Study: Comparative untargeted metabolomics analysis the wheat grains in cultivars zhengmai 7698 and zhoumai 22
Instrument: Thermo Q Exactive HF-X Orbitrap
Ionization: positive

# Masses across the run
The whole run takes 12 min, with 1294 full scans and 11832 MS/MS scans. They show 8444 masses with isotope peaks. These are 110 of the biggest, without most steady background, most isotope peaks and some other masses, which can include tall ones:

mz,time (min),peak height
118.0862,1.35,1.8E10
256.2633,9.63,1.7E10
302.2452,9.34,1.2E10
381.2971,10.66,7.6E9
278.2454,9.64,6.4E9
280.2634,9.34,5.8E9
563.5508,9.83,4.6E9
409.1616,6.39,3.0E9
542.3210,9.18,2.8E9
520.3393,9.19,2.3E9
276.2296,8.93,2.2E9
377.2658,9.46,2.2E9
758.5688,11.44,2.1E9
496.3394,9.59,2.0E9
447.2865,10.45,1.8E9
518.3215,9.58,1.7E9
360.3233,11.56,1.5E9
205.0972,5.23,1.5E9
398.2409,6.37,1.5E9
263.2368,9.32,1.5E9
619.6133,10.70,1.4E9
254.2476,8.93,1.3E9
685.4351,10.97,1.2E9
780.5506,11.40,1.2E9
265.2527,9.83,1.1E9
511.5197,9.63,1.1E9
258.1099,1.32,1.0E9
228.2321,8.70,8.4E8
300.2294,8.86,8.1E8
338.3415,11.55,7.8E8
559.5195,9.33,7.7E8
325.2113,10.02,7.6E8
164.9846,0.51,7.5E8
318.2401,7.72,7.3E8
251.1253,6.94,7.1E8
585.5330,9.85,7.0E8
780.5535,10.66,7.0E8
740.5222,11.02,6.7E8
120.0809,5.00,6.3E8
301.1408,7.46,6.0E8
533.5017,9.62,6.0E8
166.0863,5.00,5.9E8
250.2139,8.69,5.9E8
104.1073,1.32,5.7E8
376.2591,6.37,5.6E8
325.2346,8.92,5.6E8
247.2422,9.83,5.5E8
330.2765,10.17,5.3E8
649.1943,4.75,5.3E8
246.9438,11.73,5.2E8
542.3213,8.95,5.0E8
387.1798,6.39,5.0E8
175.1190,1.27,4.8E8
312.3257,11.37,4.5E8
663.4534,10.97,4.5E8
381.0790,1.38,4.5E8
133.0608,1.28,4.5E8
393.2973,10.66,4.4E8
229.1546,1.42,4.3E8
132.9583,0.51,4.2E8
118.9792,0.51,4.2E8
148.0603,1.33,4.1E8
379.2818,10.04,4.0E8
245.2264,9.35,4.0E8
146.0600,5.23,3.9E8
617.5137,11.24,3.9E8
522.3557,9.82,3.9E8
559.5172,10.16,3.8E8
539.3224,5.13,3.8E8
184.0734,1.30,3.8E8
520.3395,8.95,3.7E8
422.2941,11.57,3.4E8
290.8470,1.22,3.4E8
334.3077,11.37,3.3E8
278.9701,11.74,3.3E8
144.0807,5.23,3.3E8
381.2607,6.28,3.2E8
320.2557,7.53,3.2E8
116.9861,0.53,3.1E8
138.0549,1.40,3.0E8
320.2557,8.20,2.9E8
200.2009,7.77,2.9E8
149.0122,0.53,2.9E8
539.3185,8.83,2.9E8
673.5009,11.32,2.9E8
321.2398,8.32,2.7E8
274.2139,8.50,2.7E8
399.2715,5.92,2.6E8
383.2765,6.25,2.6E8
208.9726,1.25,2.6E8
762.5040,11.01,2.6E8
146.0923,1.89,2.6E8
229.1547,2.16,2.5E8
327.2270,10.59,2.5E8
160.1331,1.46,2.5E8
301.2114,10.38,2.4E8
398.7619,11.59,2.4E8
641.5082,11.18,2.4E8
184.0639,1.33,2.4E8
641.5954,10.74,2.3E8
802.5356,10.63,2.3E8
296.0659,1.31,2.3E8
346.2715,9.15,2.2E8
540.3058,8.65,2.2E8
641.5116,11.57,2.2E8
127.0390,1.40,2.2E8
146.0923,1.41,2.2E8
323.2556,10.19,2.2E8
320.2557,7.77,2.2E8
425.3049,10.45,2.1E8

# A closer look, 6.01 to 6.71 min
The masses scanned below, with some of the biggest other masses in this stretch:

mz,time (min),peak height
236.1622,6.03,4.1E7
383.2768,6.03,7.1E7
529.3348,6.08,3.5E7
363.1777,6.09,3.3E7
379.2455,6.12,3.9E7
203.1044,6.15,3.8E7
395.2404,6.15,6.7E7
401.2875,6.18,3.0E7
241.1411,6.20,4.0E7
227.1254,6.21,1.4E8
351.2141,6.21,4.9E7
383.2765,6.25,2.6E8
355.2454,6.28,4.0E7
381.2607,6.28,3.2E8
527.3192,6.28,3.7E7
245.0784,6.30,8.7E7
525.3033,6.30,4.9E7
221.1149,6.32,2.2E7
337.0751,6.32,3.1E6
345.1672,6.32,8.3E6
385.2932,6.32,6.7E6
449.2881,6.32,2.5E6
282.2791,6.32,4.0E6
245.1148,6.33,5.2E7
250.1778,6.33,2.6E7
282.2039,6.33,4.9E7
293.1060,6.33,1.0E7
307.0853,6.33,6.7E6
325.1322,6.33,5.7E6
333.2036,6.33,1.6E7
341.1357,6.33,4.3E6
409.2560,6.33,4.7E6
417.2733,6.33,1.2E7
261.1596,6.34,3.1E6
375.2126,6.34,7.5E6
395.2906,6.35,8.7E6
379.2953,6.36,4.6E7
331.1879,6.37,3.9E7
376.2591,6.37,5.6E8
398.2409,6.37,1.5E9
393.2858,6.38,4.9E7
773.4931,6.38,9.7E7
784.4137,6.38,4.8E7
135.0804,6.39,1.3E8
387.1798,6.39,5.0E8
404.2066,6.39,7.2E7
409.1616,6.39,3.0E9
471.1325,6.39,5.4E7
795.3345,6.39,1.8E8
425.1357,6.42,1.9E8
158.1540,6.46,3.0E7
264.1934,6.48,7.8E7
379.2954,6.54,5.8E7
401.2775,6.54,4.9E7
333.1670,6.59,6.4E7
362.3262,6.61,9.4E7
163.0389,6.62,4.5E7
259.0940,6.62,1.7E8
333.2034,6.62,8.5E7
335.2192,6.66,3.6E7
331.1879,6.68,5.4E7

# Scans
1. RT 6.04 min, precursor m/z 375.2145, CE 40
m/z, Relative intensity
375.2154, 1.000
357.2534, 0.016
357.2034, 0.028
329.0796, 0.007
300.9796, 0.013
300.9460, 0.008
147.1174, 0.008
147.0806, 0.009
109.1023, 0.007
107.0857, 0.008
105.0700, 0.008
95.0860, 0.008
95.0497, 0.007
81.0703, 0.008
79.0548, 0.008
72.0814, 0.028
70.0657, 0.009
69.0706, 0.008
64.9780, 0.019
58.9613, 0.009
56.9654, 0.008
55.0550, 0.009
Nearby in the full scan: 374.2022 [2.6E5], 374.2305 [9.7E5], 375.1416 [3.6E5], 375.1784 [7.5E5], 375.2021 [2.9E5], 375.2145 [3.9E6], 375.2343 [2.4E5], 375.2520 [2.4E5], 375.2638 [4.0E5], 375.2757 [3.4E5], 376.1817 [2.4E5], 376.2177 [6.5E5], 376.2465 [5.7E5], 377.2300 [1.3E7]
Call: Low-mass fragments fit 147.1174 C11H15+, 105.0700 C8H9+, 72.0814 C4H10N+, 70.0657 C4H8N+, 55.0550 C4H7+. Possible markers: 70.0657 (proline immonium).

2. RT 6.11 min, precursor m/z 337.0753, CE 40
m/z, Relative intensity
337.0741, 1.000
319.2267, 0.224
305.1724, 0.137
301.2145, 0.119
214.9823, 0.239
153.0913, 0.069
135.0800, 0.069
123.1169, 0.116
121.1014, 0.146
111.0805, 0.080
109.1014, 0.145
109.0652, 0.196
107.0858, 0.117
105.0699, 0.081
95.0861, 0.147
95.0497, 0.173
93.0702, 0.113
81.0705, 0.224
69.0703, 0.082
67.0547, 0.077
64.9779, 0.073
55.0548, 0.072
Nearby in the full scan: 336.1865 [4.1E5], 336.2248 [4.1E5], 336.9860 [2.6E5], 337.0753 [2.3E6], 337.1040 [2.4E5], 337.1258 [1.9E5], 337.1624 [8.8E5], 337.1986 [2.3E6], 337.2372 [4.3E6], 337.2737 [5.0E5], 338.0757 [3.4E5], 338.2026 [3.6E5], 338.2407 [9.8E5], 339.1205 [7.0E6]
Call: Low-mass fragments fit 121.1014 C9H13+, 109.0652 C7H9O+, 95.0861 C7H11+, 95.0497 C6H7O+, 81.0705 C6H9+. The spectrum may be mixed.

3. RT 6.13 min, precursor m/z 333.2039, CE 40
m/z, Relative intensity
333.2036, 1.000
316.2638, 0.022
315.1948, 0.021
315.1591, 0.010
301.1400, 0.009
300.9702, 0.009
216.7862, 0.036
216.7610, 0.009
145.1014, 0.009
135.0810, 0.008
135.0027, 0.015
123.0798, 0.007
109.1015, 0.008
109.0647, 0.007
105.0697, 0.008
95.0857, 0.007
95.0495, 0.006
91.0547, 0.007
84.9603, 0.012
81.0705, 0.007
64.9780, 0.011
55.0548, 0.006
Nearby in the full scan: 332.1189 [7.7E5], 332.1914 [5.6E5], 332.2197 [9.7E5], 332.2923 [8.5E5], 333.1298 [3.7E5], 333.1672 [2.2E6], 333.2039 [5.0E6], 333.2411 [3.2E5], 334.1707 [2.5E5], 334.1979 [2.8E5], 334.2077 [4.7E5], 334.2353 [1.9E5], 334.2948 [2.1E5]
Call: Precursor loses H2O to 315.1948. Best ion formula, uncertain: C18H30NaO4+.

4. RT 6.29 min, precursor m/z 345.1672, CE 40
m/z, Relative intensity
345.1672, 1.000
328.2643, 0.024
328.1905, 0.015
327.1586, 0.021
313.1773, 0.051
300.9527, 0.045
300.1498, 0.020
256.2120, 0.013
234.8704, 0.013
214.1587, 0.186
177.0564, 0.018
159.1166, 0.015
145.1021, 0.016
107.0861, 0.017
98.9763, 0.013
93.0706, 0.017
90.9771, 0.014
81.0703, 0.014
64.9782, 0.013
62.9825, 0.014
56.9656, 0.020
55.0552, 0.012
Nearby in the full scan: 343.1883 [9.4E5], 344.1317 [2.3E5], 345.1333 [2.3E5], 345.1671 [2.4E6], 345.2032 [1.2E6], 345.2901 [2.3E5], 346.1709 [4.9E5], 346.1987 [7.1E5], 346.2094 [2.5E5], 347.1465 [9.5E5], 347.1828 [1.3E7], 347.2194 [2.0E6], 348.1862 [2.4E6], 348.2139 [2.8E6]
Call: Precursor loses H2O to 327.1586. Best ion formula, uncertain: C18H26NaO5+. This scan alone may not settle the call.

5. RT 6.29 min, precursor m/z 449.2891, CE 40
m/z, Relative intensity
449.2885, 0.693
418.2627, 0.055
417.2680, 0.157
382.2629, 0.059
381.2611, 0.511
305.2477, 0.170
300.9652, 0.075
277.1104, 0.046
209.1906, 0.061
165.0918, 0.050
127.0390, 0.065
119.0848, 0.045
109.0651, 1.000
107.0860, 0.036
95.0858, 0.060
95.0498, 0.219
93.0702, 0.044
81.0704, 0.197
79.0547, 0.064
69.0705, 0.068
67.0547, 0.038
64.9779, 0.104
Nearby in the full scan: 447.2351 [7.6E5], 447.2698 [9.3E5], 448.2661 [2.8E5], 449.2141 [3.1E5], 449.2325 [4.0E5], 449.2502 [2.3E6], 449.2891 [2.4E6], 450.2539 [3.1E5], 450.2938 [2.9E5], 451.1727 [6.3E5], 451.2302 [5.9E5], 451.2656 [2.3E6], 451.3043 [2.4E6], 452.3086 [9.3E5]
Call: Low-mass fragments fit 109.0651 C7H9O+, 95.0498 C6H7O+, 81.0704 C6H9+, 79.0547 C6H7+, 69.0705 C5H9+. The spectrum may be mixed.

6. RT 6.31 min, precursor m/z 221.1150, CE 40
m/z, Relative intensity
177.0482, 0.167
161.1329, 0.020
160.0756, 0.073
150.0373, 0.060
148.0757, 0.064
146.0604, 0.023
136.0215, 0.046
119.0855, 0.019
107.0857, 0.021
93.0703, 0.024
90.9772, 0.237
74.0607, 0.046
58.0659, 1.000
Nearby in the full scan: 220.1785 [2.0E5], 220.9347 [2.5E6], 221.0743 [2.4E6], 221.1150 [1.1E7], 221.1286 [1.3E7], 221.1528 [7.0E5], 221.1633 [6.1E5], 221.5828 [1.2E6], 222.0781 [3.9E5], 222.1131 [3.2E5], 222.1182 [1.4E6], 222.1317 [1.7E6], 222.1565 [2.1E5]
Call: Best ion formula, uncertain: C11H18NaO3+. Another ion of the same compound would help confirm this. The spectrum may be mixed.

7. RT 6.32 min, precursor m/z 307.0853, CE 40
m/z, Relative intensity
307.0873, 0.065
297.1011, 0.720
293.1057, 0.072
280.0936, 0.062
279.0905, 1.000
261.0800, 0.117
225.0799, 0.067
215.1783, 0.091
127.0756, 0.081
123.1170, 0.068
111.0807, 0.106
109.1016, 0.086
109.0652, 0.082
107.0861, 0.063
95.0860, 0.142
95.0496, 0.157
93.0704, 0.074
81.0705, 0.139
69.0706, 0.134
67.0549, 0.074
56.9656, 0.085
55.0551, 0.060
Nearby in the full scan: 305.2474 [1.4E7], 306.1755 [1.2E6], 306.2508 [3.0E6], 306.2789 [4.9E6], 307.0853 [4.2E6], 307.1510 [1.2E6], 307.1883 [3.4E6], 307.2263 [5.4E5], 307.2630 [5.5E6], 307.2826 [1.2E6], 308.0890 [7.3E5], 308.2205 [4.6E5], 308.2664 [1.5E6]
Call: Precursor loses CO to 279.0905. Low-mass fragments fit 111.0807 C7H11O+, 95.0860 C7H11+, 95.0496 C6H7O+, 81.0705 C6H9+, 69.0706 C5H9+. The spectrum may be mixed.

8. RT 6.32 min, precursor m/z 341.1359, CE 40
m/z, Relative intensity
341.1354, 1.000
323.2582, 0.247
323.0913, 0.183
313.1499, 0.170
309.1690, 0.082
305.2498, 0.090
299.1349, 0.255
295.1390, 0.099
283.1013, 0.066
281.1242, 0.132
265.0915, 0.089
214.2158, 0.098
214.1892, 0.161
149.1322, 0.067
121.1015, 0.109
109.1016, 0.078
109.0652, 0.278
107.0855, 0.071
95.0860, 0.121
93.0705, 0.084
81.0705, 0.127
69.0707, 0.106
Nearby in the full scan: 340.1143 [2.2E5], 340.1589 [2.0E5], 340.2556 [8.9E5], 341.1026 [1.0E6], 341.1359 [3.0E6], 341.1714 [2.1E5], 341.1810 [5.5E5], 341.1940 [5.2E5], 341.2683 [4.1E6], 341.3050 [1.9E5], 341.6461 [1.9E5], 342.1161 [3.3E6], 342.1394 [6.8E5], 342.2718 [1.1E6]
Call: Low-mass fragments fit 121.1015 C9H13+, 109.0652 C7H9O+, 95.0860 C7H11+, 81.0705 C6H9+, 69.0707 C5H9+. The spectrum may be mixed.

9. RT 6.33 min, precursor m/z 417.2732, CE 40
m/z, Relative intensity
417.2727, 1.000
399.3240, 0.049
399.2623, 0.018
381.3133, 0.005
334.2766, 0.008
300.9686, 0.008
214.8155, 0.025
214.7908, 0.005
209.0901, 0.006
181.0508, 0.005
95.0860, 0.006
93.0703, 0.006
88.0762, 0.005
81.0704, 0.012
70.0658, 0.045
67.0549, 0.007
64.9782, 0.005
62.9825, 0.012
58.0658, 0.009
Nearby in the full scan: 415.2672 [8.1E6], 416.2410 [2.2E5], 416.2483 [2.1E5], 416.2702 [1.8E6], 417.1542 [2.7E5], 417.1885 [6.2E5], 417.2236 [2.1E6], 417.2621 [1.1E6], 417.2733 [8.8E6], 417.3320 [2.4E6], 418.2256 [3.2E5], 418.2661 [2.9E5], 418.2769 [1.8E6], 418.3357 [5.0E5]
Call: Likely formula C22H38N2O4 ([M+Na]+, ion C22H38N2NaO4+). Another ion of the same compound would help confirm this.

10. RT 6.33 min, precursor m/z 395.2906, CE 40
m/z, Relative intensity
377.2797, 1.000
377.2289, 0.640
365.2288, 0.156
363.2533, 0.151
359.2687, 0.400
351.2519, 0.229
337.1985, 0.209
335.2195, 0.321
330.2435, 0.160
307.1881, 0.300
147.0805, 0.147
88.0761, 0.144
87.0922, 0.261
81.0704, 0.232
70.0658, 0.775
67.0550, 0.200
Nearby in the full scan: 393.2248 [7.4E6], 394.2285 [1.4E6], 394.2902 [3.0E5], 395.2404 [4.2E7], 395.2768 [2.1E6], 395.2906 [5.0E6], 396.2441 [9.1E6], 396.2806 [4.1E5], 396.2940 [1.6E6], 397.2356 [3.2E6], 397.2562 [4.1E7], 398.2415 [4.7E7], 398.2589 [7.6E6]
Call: Appears at about the same time as scan 9, and the two masses fit one molecule, C22H38N2O4, as [M+Na]+ there and [M+H]+ here. So this ion is probably C22H39N2O4+.

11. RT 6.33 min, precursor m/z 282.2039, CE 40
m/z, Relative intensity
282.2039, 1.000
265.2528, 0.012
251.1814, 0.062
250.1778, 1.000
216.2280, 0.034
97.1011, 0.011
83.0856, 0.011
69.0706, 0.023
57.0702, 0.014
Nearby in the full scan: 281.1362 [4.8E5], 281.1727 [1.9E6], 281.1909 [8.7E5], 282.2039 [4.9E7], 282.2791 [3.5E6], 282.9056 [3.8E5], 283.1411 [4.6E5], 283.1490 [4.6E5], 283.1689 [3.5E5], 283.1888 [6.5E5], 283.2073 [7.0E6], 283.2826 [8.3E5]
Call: Precursor loses CH4O to 250.1778. Formula candidates: C14H29NNaO3+ 0.10.

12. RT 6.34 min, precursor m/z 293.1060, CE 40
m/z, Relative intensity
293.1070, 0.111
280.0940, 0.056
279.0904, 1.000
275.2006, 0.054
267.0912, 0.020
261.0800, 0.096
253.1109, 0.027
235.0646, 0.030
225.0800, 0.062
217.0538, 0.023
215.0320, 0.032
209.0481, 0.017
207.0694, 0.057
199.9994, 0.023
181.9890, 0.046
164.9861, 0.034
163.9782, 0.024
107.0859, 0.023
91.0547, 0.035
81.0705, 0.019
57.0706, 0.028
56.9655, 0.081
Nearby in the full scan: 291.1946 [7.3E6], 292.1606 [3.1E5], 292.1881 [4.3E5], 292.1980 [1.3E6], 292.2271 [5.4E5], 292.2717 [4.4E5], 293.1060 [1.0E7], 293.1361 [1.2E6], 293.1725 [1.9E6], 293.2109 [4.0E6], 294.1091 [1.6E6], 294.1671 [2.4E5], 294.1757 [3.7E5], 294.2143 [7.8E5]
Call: Likely metal adduct ion.

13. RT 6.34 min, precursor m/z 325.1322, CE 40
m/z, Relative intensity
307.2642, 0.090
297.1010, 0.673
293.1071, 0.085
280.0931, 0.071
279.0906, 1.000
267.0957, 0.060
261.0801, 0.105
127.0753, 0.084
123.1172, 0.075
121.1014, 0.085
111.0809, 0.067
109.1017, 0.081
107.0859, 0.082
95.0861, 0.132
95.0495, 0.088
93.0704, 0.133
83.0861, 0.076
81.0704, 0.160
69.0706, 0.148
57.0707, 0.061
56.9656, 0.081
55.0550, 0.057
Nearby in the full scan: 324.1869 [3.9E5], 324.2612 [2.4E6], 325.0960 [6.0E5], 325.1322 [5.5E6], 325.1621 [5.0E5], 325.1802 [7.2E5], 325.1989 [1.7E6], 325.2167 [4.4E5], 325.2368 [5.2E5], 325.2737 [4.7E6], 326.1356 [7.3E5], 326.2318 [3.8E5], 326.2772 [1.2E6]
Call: Precursor loses C2H4 to 297.1010, C2H6O to 279.0906. Low-mass fragments fit 95.0861 C7H11+, 95.0495 C6H7O+, 93.0704 C7H9+, 81.0704 C6H9+, 69.0706 C5H9+. Formula candidates: C13H25O7S+ 0.53. If right, neutral C13H24O7S, [M+H]+. The spectrum may be mixed.

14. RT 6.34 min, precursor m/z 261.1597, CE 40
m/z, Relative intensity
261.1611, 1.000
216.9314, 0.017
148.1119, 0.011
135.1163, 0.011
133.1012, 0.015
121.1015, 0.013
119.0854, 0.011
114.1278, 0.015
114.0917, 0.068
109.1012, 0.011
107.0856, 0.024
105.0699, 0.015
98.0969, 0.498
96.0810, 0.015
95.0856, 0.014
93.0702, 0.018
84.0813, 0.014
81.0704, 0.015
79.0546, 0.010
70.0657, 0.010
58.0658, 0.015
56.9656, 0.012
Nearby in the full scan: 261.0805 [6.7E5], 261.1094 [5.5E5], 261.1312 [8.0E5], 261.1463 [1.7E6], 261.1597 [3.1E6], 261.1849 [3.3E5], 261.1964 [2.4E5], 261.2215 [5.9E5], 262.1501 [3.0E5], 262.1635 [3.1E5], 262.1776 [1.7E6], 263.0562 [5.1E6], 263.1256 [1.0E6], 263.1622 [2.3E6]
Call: Likely formula C15H20N2O2 ([M+H]+, ion C15H21N2O2+).

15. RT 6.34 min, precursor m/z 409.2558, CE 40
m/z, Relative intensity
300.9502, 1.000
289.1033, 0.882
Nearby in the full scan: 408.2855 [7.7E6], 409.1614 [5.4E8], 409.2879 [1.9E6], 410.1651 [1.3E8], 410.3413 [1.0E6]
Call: Best ion formula, uncertain: C21H38NaO6+. Another ion of the same compound would help confirm this. The spectrum may be mixed.

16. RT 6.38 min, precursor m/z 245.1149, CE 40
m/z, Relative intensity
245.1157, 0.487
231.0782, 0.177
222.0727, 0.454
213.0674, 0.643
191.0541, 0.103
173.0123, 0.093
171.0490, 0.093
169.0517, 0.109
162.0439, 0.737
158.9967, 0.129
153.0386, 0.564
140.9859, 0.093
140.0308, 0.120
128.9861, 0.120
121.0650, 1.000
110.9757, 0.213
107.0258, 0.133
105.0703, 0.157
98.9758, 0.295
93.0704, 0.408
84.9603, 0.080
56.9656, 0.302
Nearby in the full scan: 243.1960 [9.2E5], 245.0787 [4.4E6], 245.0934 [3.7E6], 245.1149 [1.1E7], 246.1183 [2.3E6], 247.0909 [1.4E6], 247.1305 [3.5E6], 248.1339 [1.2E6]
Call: Low-mass fragments fit 121.0650 C8H9O+, 105.0703 C8H9+, 93.0704 C7H9+.

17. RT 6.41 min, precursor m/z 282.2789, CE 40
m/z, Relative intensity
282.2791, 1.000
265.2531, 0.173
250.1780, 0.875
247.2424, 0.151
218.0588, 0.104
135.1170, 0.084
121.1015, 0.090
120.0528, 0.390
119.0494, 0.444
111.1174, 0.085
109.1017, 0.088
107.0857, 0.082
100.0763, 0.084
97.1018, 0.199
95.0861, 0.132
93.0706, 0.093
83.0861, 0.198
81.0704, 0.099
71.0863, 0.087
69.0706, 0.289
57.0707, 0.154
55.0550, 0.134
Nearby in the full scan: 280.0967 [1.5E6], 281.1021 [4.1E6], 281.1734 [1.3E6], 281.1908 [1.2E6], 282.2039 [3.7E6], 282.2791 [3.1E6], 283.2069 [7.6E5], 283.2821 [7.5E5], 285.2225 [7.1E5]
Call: The ion is C18H36NO+. The spectrum may be mixed.

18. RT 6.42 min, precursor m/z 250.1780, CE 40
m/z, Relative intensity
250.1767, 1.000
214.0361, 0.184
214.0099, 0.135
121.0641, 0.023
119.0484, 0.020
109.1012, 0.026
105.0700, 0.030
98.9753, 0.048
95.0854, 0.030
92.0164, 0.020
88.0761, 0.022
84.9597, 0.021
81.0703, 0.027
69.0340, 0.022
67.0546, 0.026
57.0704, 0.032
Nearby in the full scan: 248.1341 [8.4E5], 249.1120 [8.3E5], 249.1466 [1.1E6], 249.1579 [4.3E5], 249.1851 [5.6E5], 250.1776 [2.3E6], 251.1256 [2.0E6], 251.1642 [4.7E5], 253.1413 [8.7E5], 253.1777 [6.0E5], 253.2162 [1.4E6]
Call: Low-mass fragments fit 109.1012 C8H13+, 95.0854 C7H11+, 81.0703 C6H9+, 67.0546 C5H7+, 57.0704 C4H9+.

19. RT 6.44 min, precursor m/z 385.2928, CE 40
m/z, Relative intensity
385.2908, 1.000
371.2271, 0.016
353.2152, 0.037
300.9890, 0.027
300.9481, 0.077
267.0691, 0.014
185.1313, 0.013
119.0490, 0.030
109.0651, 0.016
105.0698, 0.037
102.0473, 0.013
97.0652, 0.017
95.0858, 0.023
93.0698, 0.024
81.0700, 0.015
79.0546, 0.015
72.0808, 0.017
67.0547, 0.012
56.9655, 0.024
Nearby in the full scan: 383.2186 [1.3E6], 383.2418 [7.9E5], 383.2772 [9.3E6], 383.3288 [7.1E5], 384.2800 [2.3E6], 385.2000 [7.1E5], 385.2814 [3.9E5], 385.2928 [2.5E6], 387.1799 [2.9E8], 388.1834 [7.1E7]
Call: Low-mass fragments fit 105.0698 C8H9+, 97.0652 C6H9O+, 95.0858 C7H11+, 93.0698 C7H9+, 72.0808 C4H10N+.

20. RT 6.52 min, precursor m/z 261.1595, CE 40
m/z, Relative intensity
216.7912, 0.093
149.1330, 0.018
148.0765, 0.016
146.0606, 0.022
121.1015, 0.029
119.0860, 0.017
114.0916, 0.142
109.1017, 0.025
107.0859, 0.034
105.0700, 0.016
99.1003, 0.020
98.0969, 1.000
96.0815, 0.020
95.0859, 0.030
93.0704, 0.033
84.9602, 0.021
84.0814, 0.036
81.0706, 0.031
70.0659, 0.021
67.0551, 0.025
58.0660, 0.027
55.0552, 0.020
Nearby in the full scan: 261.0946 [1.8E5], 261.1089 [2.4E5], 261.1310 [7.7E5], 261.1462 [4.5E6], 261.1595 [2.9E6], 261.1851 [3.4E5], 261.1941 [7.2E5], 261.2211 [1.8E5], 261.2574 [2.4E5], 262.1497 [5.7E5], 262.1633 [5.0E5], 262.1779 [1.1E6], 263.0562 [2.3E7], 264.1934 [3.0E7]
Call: Low-mass fragments fit 114.0916 C6H12NO+, 98.0969 C6H12N+. Formula candidates: C15H21N2O2+ 0.54. If right, neutral C15H20N2O2, [M+H]+. The spectrum may be mixed.

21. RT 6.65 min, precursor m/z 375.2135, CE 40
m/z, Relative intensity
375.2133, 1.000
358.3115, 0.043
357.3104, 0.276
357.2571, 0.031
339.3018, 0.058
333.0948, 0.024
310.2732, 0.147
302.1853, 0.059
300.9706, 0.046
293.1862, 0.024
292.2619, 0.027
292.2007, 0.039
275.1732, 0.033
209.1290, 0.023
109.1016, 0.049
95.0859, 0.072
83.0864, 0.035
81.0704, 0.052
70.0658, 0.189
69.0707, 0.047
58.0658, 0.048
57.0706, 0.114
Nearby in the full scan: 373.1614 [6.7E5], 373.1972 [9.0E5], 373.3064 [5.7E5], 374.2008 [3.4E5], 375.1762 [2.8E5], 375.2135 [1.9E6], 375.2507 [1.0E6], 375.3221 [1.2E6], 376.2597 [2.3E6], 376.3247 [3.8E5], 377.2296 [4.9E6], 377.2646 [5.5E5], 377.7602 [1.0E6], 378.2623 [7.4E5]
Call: Low-mass fragments fit 109.1016 C8H13+, 95.0859 C7H11+, 81.0704 C6H9+, 70.0658 C4H8N+, 57.0706 C4H9+. Possible markers: 70.0658 (proline immonium). The spectrum may be mixed.

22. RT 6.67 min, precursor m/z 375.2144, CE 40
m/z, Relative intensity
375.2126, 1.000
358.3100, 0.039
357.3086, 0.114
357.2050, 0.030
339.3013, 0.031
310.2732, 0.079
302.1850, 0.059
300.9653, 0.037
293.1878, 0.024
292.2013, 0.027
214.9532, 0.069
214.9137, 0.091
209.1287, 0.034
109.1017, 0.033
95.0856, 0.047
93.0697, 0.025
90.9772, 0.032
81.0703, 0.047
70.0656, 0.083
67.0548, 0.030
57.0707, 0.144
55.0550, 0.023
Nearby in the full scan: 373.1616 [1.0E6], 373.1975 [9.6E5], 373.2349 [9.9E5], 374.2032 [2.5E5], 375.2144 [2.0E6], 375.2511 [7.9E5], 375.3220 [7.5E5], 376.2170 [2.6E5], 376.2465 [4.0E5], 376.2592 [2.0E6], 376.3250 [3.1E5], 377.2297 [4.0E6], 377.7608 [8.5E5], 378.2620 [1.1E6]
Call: Precursor loses H2O to 357.2050. Low-mass fragments fit 109.1017 C8H13+, 95.0856 C7H11+, 81.0703 C6H9+, 70.0656 C4H8N+, 57.0707 C4H9+. Possible markers: 70.0656 (proline immonium).

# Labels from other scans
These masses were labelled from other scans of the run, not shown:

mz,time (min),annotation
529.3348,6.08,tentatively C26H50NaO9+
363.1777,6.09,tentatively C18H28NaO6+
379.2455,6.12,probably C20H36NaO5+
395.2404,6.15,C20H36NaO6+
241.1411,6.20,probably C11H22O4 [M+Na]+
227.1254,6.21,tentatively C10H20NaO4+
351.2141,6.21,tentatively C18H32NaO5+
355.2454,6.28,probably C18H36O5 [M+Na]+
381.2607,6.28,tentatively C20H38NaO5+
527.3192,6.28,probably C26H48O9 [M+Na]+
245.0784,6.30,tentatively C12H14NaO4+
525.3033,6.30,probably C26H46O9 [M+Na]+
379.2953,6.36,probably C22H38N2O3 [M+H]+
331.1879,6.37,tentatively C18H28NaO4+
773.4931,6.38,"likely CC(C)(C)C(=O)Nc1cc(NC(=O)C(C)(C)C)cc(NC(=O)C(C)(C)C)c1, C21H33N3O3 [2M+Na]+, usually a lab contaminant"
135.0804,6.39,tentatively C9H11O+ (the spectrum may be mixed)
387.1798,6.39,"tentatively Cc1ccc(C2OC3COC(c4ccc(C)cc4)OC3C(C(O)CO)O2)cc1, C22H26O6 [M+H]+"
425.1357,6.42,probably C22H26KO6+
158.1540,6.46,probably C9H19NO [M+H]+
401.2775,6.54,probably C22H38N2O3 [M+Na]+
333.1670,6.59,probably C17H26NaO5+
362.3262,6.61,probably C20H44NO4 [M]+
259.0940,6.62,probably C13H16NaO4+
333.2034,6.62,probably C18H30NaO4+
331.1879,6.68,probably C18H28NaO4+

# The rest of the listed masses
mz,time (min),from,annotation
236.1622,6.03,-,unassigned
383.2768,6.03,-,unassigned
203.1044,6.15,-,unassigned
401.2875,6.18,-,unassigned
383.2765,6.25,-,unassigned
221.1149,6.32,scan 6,tentatively C11H18NaO3+ (the spectrum may be mixed)
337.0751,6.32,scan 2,unassigned
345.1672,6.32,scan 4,tentatively C18H26NaO5+
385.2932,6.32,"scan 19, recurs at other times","unassigned (perhaps background, or a peak's tail)"
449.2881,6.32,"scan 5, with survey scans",probably an isotope peak of 447.2925
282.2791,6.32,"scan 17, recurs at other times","probably C18H36NO+ (the spectrum may be mixed) (perhaps background, or a peak's tail)"
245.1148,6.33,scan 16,unassigned
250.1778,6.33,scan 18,unassigned
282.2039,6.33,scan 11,unassigned
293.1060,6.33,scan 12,probably a metal adduct ion
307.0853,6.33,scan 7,unassigned
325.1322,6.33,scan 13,unassigned
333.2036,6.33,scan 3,tentatively C18H30NaO4+
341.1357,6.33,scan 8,unassigned
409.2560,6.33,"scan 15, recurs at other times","tentatively C21H38NaO6+ (the spectrum may be mixed) (perhaps background, or a peak's tail)"
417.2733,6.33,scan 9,probably C22H38N2O4 [M+Na]+
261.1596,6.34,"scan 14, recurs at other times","probably C15H20N2O2 [M+H]+ (perhaps background, or a peak's tail)"
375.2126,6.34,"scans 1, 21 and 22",unassigned
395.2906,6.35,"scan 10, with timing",probably [M+H]+ of the molecule that gives 417.2733 (C22H38N2O4)
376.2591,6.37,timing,"probably [M+H]+ of the molecule that gives 773.4931 (C21H33N3O3), usually a lab contaminant"
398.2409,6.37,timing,"probably [M+Na]+ of the molecule that gives 773.4931 (C21H33N3O3), usually a lab contaminant"
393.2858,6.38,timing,"probably [M+NH4]+ of the molecule that gives 773.4931 (C21H33N3O3), usually a lab contaminant"
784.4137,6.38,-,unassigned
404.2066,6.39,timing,probably [M+NH4]+ of the molecule that gives 387.1798 (C22H26O6)
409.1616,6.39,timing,probably [M+Na]+ of the molecule that gives 387.1798 (C22H26O6)
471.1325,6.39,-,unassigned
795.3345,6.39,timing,probably [2M+Na]+ of the molecule that gives 387.1798 (C22H26O6)
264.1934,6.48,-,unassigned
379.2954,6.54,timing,probably [M+H]+ of the molecule that gives 401.2775 (C22H38N2O3)
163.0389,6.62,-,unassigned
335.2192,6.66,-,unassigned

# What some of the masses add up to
- At 6.33 min, 2 masses probably come from one molecule, C22H38N2O4: 417.2733 [M+Na]+ and 395.2906 [M+H]+.
- At 6.38 min, 4 masses probably come from one molecule, likely CC(C)(C)C(=O)Nc1cc(NC(=O)C(C)(C)C)cc(NC(=O)C(C)(C)C)c1 (C21H33N3O3), usually a lab contaminant: 773.4931 [2M+Na]+, 376.2591 [M+H]+, 398.2409 [M+Na]+ and 393.2858 [M+NH4]+.
- At 6.39 min, 4 masses probably come from one molecule, tentatively Cc1ccc(C2OC3COC(c4ccc(C)cc4)OC3C(C(O)CO)O2)cc1 (C22H26O6): 387.1798 [M+H]+, 409.1616 [M+Na]+, 404.2066 [M+NH4]+ and 795.3345 [2M+Na]+.
- At 6.54 min, 2 masses probably come from one molecule, C22H38N2O3: 401.2775 [M+Na]+ and 379.2954 [M+H]+.